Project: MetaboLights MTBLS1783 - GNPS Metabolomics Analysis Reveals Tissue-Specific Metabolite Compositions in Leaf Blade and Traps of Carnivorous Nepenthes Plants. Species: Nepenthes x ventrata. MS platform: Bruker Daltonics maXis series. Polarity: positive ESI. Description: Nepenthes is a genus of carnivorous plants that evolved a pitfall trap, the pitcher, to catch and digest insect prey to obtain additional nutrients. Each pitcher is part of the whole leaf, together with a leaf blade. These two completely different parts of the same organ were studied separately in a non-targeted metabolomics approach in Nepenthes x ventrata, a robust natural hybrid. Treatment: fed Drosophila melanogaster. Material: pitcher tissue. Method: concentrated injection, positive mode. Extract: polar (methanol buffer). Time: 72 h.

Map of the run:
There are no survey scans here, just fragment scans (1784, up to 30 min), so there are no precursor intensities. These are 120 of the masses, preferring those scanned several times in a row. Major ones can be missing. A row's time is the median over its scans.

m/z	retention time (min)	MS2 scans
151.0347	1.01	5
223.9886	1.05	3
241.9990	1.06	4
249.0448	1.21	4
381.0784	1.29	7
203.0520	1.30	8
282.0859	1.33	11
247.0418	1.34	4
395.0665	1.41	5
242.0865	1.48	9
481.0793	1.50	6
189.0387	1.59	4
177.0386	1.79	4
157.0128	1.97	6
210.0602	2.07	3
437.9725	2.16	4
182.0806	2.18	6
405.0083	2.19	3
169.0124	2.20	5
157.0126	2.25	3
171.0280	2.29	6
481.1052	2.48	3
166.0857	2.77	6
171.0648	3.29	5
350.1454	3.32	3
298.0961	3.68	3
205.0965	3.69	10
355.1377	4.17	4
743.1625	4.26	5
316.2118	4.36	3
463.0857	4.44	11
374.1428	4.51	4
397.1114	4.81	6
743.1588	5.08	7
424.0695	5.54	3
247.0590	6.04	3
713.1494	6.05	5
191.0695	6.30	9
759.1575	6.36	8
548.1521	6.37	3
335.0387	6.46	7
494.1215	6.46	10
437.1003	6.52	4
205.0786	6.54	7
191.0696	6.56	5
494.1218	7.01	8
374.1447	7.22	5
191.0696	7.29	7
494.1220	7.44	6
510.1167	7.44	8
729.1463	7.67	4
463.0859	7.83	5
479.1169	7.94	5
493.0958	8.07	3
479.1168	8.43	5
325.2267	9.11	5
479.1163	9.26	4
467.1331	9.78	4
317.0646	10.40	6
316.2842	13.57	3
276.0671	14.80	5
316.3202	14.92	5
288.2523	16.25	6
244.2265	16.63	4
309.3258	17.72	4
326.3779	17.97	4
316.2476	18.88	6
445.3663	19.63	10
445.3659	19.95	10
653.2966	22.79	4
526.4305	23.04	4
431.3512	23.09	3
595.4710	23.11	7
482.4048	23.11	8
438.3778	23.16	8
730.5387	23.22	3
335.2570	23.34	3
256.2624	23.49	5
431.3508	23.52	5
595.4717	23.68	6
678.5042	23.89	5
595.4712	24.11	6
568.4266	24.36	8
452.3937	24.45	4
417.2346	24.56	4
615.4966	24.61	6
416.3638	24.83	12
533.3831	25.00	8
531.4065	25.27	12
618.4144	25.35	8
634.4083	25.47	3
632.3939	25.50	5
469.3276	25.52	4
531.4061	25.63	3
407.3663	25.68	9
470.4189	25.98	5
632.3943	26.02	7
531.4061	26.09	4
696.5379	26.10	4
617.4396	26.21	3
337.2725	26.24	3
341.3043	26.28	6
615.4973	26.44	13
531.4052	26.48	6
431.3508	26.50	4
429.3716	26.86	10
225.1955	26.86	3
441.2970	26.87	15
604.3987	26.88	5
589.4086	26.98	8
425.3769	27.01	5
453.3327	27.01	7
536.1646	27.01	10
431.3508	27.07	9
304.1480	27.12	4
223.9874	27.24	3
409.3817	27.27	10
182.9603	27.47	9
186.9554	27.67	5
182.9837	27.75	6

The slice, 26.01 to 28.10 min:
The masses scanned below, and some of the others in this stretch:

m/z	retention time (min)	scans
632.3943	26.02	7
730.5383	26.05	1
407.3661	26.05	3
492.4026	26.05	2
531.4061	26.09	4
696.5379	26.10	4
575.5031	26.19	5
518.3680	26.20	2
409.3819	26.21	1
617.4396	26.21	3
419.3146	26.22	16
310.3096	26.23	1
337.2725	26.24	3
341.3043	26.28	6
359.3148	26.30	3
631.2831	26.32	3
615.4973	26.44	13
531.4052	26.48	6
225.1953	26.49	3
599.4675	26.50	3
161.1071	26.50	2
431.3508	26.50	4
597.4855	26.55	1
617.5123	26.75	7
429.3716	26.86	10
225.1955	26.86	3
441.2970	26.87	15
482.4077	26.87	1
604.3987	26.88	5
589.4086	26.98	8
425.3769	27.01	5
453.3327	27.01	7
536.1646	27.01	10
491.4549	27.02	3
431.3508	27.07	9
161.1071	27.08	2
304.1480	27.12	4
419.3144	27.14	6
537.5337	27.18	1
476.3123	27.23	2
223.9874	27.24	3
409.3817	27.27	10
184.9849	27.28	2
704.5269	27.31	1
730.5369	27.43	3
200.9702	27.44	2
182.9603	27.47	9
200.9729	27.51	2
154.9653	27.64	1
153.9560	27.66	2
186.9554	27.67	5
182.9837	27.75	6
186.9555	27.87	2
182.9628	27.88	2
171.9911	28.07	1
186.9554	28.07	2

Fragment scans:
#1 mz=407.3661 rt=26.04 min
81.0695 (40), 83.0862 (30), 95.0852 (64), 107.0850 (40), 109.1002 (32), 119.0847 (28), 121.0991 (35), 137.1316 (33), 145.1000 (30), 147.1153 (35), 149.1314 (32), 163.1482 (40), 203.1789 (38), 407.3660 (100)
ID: Composition C30H47+; not identified further. Confidence 0.97.
Annotated peaks:
  407.3660 C30H47+ precursor
  203.1789 C15H23+
  163.1482 C12H19+
  149.1314 C11H17+
  145.1000 C11H13+
  137.1316 C10H17+
  119.0847 C9H11+
  109.1002 C8H13+
  107.0850 C8H11+
  95.0852 C7H11+
  83.0862 C6H11+
  81.0695 C6H9+

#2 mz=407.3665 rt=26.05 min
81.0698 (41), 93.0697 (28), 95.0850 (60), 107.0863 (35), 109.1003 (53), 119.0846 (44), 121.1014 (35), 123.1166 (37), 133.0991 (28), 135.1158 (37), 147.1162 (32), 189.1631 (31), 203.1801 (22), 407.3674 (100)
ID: Composition C30H47+; not identified further. Confidence 0.97.
Annotated peaks:
  407.3674 C30H47+ precursor
  189.1631 C14H21+
  147.1162 C11H15+
  135.1158 C10H15+
  123.1166 C9H15+
  121.1014 C9H13+
  119.0846 C9H11+
  109.1003 C8H13+
  107.0863 C8H11+
  95.0850 C7H11+
  93.0697 C7H9+
  81.0698 C6H9+

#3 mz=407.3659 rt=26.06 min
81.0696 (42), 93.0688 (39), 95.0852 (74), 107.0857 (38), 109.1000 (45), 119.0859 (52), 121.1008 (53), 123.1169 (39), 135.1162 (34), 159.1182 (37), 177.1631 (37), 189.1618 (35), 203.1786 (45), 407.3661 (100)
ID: Composition C30H47+; not identified further. Confidence 0.97.
Annotated peaks:
  407.3661 C30H47+ precursor
  203.1786 C15H23+
  177.1631 C13H21+
  135.1162 C10H15+
  123.1169 C9H15+
  121.1008 C9H13+
  119.0859 C9H11+
  109.1000 C8H13+
  107.0857 C8H11+
  95.0852 C7H11+
  93.0688 C7H9+
  81.0696 C6H9+

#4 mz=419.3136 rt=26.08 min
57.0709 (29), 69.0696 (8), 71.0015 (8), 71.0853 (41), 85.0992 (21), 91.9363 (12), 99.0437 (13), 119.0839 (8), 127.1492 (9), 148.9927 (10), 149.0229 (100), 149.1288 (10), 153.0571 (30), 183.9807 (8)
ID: Ion C26H43O4+, likely [M+H]+ of C26H42O4; structure open. Confidence 0.91. Class: Benzene and substituted derivatives.
Ranked candidates for C26H42O4 [M+H]+:
  Maxacalcitol, C=C1C(=CC=C2CCCC3(C)C2CCC3C(C)OCCC(C)(C)O)CC(O)CC1O (0.26)
  Diisononyl phthalate, CC(C)CCCCCCOC(=O)c1ccccc1C(=O)OCCCCCCC(C)C (0.09)
  bis(2,6-dimethylheptyl) benzene-1,2-dicarboxylate, CC(C)CCCC(C)COC(=O)c1ccccc1C(=O)OCC(C)CCCC(C)C (0.05)
  bis(4,5-dimethylheptyl) benzene-1,2-dicarboxylate, CCC(C)C(C)CCCOC(=O)c1ccccc1C(=O)OCCCC(C)C(C)CC (0.04)
  bis(4,5,5-trimethylhexyl) benzene-1,2-dicarboxylate, CC(CCCOC(=O)c1ccccc1C(=O)OCCCC(C)C(C)(C)C)C(C)(C)C (0.04)
  something else (0.52)
Annotated peaks:
  149.0229 C8H5O3+
  99.0437 C5H7O2+
  71.0853 C5H11+
  69.0696 C5H9+

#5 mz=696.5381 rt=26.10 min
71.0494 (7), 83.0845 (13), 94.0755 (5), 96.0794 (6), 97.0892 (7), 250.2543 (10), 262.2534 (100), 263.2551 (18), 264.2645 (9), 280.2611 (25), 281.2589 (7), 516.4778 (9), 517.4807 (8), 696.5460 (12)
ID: Composition C40H74NO8+; not identified further. Confidence 0.99. Class: Sphingolipids.
Annotated peaks:
  696.5460 C40H74NO8+ precursor
  517.4807 C31H65O5+
  516.4778 C34H62NO2+
  262.2534 C18H32N+
  83.0845 C6H11+
  71.0494 C4H7O+

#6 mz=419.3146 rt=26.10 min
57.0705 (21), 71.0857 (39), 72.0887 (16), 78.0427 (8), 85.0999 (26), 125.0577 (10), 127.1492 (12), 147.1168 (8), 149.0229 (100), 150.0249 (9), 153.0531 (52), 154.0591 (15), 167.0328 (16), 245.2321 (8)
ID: Composition C26H43O4+; not identified further. Confidence 0.99.
Ranked candidates for C26H42O4 [M+H]+:
  Maxacalcitol, C=C1C(=CC=C2CCCC3(C)C2CCC3C(C)OCCC(C)(C)O)CC(O)CC1O (0.10)
  CCCCC(C)CCCOC(=O)c1ccccc1C(=O)OCCCCCCC(C)C (0.07)
  bis(4,5,5-trimethylhexyl) benzene-1,2-dicarboxylate, CC(CCCOC(=O)c1ccccc1C(=O)OCCCC(C)C(C)(C)C)C(C)(C)C (0.07)
  bis(4,6-dimethylheptyl) benzene-1,2-dicarboxylate, CC(C)CC(C)CCCOC(=O)c1ccccc1C(=O)OCCCC(C)CC(C)C (0.05)
  something else (0.71)
Annotated peaks:
  167.0328 C8H7O4+
  149.0229 C8H5O3+
  147.1168 C11H15+
  71.0857 C5H11+
  57.0705 C4H9+

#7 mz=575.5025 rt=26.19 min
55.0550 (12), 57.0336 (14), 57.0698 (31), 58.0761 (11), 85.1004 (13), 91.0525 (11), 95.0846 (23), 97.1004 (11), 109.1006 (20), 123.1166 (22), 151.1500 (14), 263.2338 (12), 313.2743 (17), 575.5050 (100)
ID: Composition C37H67O4+; not identified further. Confidence 0.96.
Annotated peaks:
  575.5050 C37H67O4+ precursor
  313.2743 C19H37O3+
  123.1166 C9H15+
  109.1006 C8H13+
  97.1004 C7H13+
  95.0846 C7H11+
  85.1004 C6H13+
  57.0698 C4H9+
  57.0336 C3H5O+
  55.0550 C4H7+

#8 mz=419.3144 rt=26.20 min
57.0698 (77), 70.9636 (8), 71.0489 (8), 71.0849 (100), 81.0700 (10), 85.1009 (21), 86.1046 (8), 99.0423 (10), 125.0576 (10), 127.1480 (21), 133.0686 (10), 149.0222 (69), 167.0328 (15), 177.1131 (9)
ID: Ion C26H43O4+, likely [M+H]+ of C26H42O4; structure open. Confidence 0.90.
Annotated peaks:
  167.0328 C8H7O4+
  149.0222 C8H5O3+
  127.1480 C9H19+
  85.1009 C6H13+
  81.0700 C6H9+
  71.0849 C5H11+
  71.0489 C4H7O+
  57.0698 C4H9+

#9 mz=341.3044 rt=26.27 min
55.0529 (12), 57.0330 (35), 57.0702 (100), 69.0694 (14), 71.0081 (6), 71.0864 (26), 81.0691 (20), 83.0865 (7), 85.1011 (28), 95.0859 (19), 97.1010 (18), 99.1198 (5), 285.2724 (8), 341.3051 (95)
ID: Composition C21H41O3+; not identified further. Confidence 1.00.
Annotated peaks:
  341.3051 C21H41O3+ precursor
  97.1010 C7H13+
  95.0859 C7H11+
  85.1011 C6H13+
  81.0691 C6H9+
  69.0694 C5H9+
  57.0702 C4H9+
  57.0330 C3H5O+

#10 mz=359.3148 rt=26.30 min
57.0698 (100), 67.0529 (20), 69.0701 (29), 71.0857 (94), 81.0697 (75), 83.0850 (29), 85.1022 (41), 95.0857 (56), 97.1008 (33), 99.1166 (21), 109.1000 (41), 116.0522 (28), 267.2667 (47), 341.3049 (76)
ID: [M+H]+ of C21H42O4. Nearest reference: MG 18:0; the fit is partial. Branching and the place of the chain on the backbone are not determined.
Annotated peaks:
  341.3049 C21H41O3+ loss of H2O
  267.2667 C18H35O+ loss of C3H8O3
  109.1000 C8H13+
  99.1166 C7H15+
  97.1008 C7H13+
  95.0857 C7H11+
  83.0850 C6H11+
  81.0697 C6H9+
  71.0857 C5H11+
  69.0701 C5H9+
  57.0698 C4H9+

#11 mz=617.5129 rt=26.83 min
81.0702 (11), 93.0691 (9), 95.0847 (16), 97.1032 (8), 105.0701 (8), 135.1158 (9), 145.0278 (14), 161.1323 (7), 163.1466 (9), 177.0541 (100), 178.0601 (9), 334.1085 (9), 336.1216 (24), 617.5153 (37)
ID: Composition C39H69O5+; not identified further. Confidence 0.94.
Annotated peaks:
  617.5153 C39H69O5+ precursor
  177.0541 C10H9O3+
  161.1323 C12H17+
  145.0278 C9H5O2+
  135.1158 C10H15+
  105.0701 C8H9+
  95.0847 C7H11+
  93.0691 C7H9+
  81.0702 C6H9+

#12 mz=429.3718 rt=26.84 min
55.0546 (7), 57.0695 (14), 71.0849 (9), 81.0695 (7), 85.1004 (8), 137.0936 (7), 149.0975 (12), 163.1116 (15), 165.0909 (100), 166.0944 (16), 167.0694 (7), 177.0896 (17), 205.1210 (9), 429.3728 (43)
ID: Composition C29H49O2+; not identified further. Confidence 0.99.
Annotated peaks:
  429.3728 C29H49O2+ precursor
  205.1210 C13H17O2+
  177.0896 C11H13O2+
  165.0909 C10H13O2+
  163.1116 C11H15O+
  85.1004 C6H13+
  81.0695 C6H9+
  71.0849 C5H11+
  57.0695 C4H9+
  55.0546 C4H7+

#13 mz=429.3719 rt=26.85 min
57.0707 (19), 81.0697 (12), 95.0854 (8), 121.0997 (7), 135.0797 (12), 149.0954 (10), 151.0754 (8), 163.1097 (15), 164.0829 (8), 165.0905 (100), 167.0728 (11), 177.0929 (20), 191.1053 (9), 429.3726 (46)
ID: Composition C29H49O2+; not identified further. Confidence 0.99.
Annotated peaks:
  429.3726 C29H49O2+ precursor
  191.1053 C12H15O2+
  165.0905 C10H13O2+
  151.0754 C9H11O2+
  149.0954 C10H13O+
  135.0797 C9H11O+
  95.0854 C7H11+
  81.0697 C6H9+
  57.0707 C4H9+

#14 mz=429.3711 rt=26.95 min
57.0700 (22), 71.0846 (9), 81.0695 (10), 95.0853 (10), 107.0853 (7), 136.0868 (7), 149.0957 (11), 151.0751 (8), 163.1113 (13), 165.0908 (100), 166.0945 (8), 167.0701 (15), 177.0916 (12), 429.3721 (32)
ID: Composition C29H49O2+; not identified further. Confidence 0.98.
Ranked candidates for C29H48O2 [M+H]+:
  Cc1c(C)c2c(c(C)c1O)CCC(C)(C=CCC(C)CCCC(C)CCCC(C)C)O2 (0.26)
  something else (0.74)
Annotated peaks:
  429.3721 C29H49O2+ precursor
  177.0916 C11H13O2+
  165.0908 C10H13O2+
  163.1113 C11H15O+
  151.0751 C9H11O2+
  149.0957 C10H13O+
  107.0853 C8H11+
  95.0853 C7H11+
  81.0695 C6H9+
  71.0846 C5H11+
  57.0700 C4H9+

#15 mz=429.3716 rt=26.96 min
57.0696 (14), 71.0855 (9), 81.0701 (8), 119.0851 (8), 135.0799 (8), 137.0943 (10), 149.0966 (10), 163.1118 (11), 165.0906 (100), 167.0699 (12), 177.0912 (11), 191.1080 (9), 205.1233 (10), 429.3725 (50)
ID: Composition C29H49O2+; not identified further. Confidence 0.98.
Ranked candidates for C29H48O2 [M+H]+:
  Cc1c(C)c2c(c(C)c1O)CCC(C)(C=CCC(C)CCCC(C)CCCC(C)C)O2 (0.26)
  something else (0.74)
Annotated peaks:
  429.3725 C29H49O2+ precursor
  177.0912 C11H13O2+
  165.0906 C10H13O2+
  163.1118 C11H15O+
  149.0966 C10H13O+
  135.0799 C9H11O+
  119.0851 C9H11+
  81.0701 C6H9+
  71.0855 C5H11+
  57.0696 C4H9+

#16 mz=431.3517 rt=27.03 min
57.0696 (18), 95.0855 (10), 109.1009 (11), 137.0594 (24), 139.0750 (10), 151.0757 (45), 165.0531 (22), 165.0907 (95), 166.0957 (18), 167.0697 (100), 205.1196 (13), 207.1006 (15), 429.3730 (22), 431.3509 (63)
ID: Composition C28H47O3+; not identified further. Confidence 0.93.
Ranked candidates for C28H46O3 [M+H]+:
  CC(=CCC1=C(O)C(C)=C(C)C(=O)C1=O)CCCC(C)CCCC(C)CCCC(C)C (0.12)
  CC1=C(C)C2=C(CCC(C)(CCCC(C)CCCC(C)CCCC(C)C)O2)C(=O)C1=O (0.03)
  Cc1c(O)cc2c(c1C)OC(C)(CCCC(C)CCCC(C)CCCC(C)C)CC2=O (0.03)
  something else (0.82)
Annotated peaks:
  431.3509 C28H47O3+ precursor
  207.1006 C12H15O3+
  167.0697 C9H11O3+
  165.0907 C10H13O2+
  151.0757 C9H11O2+
  139.0750 C8H11O2+
  137.0594 C8H9O2+
  109.1009 C8H13+
  95.0855 C7H11+
  57.0696 C4H9+

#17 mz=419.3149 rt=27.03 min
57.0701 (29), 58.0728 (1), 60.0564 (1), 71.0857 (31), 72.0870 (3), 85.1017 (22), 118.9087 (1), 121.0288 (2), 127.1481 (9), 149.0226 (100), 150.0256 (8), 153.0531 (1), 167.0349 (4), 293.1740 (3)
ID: Putatively Diisononyl phthalate (C26H42O4, [M+H]+): CC(C)CCCCCCOC(=O)c1ccccc1C(=O)OCCCCCCC(C)C Stereochemistry is not determined.
Annotated peaks:
  149.0226 C8H5O3+
  121.0288 C7H5O2+
  85.1017 C6H13+
  71.0857 C5H11+
  57.0701 C4H9+

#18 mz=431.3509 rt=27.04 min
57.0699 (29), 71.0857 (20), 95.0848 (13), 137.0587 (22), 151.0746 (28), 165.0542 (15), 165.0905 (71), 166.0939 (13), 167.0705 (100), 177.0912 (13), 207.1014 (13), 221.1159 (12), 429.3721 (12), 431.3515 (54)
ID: Ion formula probably C28H47O3+. Confidence 0.78.
Annotated peaks:
  431.3515 C28H47O3+ precursor
  221.1159 C13H17O3+
  207.1014 C12H15O3+
  177.0912 C11H13O2+
  167.0705 C9H11O3+
  165.0905 C10H13O2+
  165.0542 C9H9O3+
  151.0746 C9H11O2+
  137.0587 C8H9O2+
  95.0848 C7H11+
  71.0857 C5H11+
  57.0699 C4H9+

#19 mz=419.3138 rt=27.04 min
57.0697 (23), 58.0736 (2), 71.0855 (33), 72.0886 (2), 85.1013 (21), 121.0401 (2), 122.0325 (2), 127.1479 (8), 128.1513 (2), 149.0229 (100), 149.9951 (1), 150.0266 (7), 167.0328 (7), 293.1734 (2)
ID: Precursor ion composition C26H43O4+; no structure assigned.
Annotated peaks:
  167.0328 C8H7O4+
  149.0229 C8H5O3+
  127.1479 C9H19+
  85.1013 C6H13+
  71.0855 C5H11+
  57.0697 C4H9+

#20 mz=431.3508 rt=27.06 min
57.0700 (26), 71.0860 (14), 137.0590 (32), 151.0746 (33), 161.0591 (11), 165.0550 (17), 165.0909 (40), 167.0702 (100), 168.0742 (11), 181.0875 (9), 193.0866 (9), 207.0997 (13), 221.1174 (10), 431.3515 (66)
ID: Ion formula probably C28H47O3+. Confidence 0.78.
Annotated peaks:
  431.3515 C28H47O3+ precursor
  221.1174 C13H17O3+
  167.0702 C9H11O3+
  165.0909 C10H13O2+
  165.0550 C9H9O3+
  161.0591 C10H9O2+
  151.0746 C9H11O2+
  137.0590 C8H9O2+
  71.0860 C5H11+
  57.0700 C4H9+

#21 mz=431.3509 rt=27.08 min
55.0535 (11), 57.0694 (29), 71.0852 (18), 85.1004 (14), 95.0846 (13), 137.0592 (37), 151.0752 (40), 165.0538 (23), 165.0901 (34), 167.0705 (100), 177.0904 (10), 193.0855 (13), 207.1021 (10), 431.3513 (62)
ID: Ion formula probably C28H47O3+. Confidence 0.78.
Annotated peaks:
  431.3513 C28H47O3+ precursor
  207.1021 C12H15O3+
  193.0855 C11H13O3+
  177.0904 C11H13O2+
  167.0705 C9H11O3+
  165.0901 C10H13O2+
  165.0538 C9H9O3+
  151.0752 C9H11O2+
  137.0592 C8H9O2+
  95.0846 C7H11+
  85.1004 C6H13+
  71.0852 C5H11+
  57.0694 C4H9+
  55.0535 C4H7+

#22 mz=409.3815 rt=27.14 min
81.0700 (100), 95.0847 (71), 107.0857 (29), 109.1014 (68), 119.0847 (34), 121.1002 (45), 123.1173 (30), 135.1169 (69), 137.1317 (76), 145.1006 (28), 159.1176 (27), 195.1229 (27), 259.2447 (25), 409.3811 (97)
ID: Composition C30H49+; not identified further. Confidence 1.00.
Annotated peaks:
  409.3811 C30H49+ precursor
  145.1006 C11H13+
  137.1317 C10H17+
  135.1169 C10H15+
  123.1173 C9H15+
  121.1002 C9H13+
  119.0847 C9H11+
  109.1014 C8H13+
  107.0857 C8H11+
  95.0847 C7H11+
  81.0700 C6H9+

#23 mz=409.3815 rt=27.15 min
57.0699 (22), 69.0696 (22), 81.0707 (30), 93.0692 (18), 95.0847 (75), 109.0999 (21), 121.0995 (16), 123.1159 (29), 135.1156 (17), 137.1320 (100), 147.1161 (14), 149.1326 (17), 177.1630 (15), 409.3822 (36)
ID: Composition C30H49+; not identified further. Confidence 1.00.
Annotated peaks:
  409.3822 C30H49+ precursor
  177.1630 C13H21+
  149.1326 C11H17+
  147.1161 C11H15+
  137.1320 C10H17+
  135.1156 C10H15+
  123.1159 C9H15+
  95.0847 C7H11+
  93.0692 C7H9+
  81.0707 C6H9+
  69.0696 C5H9+
  57.0699 C4H9+

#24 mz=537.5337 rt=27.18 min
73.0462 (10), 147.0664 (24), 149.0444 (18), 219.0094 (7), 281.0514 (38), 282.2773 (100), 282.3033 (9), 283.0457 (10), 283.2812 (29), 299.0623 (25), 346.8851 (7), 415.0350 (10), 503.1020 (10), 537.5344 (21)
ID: Formula: undetermined. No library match.

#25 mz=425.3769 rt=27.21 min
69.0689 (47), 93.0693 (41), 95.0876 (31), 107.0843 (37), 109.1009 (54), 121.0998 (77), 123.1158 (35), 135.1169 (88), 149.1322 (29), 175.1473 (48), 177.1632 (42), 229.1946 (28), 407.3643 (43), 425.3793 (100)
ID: Composition C30H49O+; not identified further. Confidence 1.00.
Annotated peaks:
  425.3793 C30H49O+ precursor
  229.1946 C17H25+
  177.1632 C13H21+
  175.1473 C13H19+
  149.1322 C11H17+
  135.1169 C10H15+
  123.1158 C9H15+
  109.1009 C8H13+
  107.0843 C8H11+
  93.0693 C7H9+
  69.0689 C5H9+

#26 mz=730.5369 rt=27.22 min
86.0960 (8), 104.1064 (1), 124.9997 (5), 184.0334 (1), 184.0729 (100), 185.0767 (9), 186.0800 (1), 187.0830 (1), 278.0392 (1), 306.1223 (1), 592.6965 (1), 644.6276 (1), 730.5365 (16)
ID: phosphatidylcholine; PC 32:2; C40H76NO8P; [M+H]+. Only the total of carbons and double bonds is known.
Annotated peaks:
  730.5365 C40H77NO8P+ precursor
  184.0729 C5H15NO4P+
  124.9997 C2H6O4P+
  86.0960 C5H12N+

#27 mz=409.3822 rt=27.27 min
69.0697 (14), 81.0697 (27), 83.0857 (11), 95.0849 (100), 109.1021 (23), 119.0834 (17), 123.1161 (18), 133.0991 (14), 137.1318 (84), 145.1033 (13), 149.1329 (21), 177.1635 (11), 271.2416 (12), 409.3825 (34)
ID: Composition C30H49+; not identified further. Confidence 0.98.
Annotated peaks:
  409.3825 C30H49+ precursor
  271.2416 C20H31+
  177.1635 C13H21+
  149.1329 C11H17+
  137.1318 C10H17+
  123.1161 C9H15+
  95.0849 C7H11+
  83.0857 C6H11+
  81.0697 C6H9+
  69.0697 C5H9+

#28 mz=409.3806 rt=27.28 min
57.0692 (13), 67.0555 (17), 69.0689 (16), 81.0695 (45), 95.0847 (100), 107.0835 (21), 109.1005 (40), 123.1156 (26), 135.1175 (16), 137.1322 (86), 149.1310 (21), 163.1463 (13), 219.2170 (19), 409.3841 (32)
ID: Composition C30H49+; not identified further. A better scan would help confirm this. Confidence 0.95.
Annotated peaks:
  409.3841 C30H49+ precursor
  137.1322 C10H17+
  135.1175 C10H15+
  123.1156 C9H15+
  109.1005 C8H13+
  95.0847 C7H11+
  81.0695 C6H9+
  69.0689 C5H9+
  57.0692 C4H9+

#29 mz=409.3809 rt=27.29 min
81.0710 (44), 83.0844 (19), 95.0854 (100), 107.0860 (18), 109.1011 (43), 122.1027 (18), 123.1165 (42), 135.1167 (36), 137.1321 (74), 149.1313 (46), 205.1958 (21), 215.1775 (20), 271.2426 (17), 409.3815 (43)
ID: Composition C30H49+; not identified further. Confidence 0.97.
Annotated peaks:
  409.3815 C30H49+ precursor
  271.2426 C20H31+
  149.1313 C11H17+
  137.1321 C10H17+
  135.1167 C10H15+
  123.1165 C9H15+
  109.1011 C8H13+
  107.0860 C8H11+
  95.0854 C7H11+
  83.0844 C6H11+

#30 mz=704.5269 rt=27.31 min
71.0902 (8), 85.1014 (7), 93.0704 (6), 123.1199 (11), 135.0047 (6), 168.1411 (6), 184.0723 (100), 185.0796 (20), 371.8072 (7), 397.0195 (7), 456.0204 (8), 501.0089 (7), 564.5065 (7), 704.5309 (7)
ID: By mass alone: 85.1014 C6H13+. Formula: undetermined. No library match.

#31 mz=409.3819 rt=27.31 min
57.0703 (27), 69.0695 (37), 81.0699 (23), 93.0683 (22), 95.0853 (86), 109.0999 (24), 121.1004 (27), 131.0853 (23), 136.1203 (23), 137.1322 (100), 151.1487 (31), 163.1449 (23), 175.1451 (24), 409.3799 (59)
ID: Composition C30H49+; not identified further. Confidence 0.98.
Annotated peaks:
  409.3799 C30H49+ precursor
  151.1487 C11H19+
  137.1322 C10H17+
  131.0853 C10H11+
  121.1004 C9H13+
  109.0999 C8H13+
  95.0853 C7H11+
  81.0699 C6H9+
  69.0695 C5H9+
  57.0703 C4H9+

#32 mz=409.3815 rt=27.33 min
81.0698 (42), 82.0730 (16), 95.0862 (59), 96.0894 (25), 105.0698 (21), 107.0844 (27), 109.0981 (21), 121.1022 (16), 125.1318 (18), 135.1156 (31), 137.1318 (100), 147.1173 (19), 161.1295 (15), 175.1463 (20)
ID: Composition C30H49+; not identified further. Confidence 0.93.
Ranked candidates for C30H50O [M+H-H2O]+:
  C=CCOC1CCC2(C)C(=CCC3C2CCC2(C)C(C(C)CCCC(C)C)CCC32)C1 (0.09)
  Gorgosterol, CC(C)C(C)C1(C)CC1C(C)C1CCC2C3CC=C4CC(O)CCC4(C)C3CCC12C (0.04)
  something else (0.87)
Annotated peaks:
  147.1173 C11H15+
  137.1318 C10H17+
  135.1156 C10H15+
  125.1318 C9H17+
  107.0844 C8H11+
  105.0698 C8H9+
  95.0862 C7H11+
  81.0698 C6H9+

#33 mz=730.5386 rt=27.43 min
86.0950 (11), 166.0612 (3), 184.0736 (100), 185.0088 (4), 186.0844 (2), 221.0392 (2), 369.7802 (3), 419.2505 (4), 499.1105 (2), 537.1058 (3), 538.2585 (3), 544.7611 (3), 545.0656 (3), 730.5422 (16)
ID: [M+H]+ of PC 32:2, C40H76NO8P (rule-based lipid annotation).
Annotated peaks:
  730.5422 C40H77NO8P+ precursor
  184.0736 C5H15NO4P+

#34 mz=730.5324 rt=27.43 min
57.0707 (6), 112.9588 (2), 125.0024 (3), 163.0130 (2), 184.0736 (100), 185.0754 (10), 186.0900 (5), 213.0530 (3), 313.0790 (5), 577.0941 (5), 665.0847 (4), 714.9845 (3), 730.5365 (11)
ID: [M+H]+ of PC 32:2, C40H76NO8P (rule-based lipid annotation).
Annotated peaks:
  730.5365 C40H77NO8P+ precursor
  186.0900 C12H12NO+
  184.0736 C5H15NO4P+
  57.0707 C4H9+

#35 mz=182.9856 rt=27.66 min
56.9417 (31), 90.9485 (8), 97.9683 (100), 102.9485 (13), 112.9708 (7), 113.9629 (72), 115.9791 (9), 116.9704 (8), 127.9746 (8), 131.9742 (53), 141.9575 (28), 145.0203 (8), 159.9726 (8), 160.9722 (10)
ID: Reads as inorganic or metal-containing ion. Confidence 0.80.

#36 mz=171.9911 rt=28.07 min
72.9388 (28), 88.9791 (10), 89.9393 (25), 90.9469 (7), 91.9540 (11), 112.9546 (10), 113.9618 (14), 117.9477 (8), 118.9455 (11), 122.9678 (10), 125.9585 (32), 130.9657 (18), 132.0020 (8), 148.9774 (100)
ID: Reads as inorganic or metal-containing ion. Confidence 0.65.

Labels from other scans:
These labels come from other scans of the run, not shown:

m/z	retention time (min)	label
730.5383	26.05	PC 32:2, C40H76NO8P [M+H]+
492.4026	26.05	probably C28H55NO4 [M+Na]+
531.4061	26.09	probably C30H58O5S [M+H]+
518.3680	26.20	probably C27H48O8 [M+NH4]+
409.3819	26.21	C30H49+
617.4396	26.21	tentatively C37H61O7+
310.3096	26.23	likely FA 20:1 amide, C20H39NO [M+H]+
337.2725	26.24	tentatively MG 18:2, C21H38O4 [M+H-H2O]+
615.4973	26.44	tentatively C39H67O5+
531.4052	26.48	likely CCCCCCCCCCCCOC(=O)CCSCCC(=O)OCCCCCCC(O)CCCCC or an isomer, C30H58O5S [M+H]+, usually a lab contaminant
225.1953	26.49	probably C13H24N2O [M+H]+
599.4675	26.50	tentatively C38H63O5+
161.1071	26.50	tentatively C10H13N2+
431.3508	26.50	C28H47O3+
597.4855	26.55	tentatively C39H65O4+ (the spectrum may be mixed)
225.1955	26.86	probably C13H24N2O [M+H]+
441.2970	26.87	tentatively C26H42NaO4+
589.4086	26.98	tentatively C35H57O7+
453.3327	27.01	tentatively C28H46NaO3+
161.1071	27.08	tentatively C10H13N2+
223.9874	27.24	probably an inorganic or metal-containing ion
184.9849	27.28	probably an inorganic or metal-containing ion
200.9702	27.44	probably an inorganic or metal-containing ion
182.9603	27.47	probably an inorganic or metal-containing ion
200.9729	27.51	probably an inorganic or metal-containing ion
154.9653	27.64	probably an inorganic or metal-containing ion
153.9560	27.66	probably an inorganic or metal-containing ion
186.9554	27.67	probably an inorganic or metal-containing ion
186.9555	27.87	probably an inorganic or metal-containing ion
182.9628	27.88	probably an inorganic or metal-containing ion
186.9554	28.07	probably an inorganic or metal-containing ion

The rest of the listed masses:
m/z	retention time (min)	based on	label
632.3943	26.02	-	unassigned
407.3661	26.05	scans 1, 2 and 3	C30H47+
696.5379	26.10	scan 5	C40H74NO8+
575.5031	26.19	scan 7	C37H67O4+
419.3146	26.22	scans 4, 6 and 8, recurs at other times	probably C26H42O4 [M+H]+ (perhaps background, or a peak's tail)
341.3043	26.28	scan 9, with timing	probably [M+H-H2O]+ of the molecule that gives 359.3148 (tentatively MG 18:0 or an isomer)
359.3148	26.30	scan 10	tentatively MG 18:0 or an isomer, C21H42O4 [M+H]+
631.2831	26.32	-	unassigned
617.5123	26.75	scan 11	C39H69O5+
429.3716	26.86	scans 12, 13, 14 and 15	C29H49O2+
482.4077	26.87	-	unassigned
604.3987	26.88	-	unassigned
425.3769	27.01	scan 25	C30H49O+
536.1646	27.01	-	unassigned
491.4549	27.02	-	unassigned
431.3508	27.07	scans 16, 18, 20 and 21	C28H47O3+
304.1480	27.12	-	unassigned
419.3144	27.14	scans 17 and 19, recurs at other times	putatively Diisononyl phthalate or an isomer, C26H42O4 [M+H]+, usually a lab contaminant (perhaps background, or a peak's tail)
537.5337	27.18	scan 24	unassigned
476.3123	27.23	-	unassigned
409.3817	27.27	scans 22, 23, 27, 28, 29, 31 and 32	C30H49+
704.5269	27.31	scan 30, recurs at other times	unassigned (perhaps background, or a peak's tail)
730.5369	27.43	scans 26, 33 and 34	PC 32:2, C40H76NO8P [M+H]+
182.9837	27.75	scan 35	probably an inorganic or metal-containing ion
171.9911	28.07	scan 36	probably an inorganic or metal-containing ion

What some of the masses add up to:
- At 26.30 min, 2 masses probably come from one molecule, tentatively MG 18:0 or an isomer (C21H42O4): 359.3148 [M+H]+ and 341.3043 [M+H-H2O]+.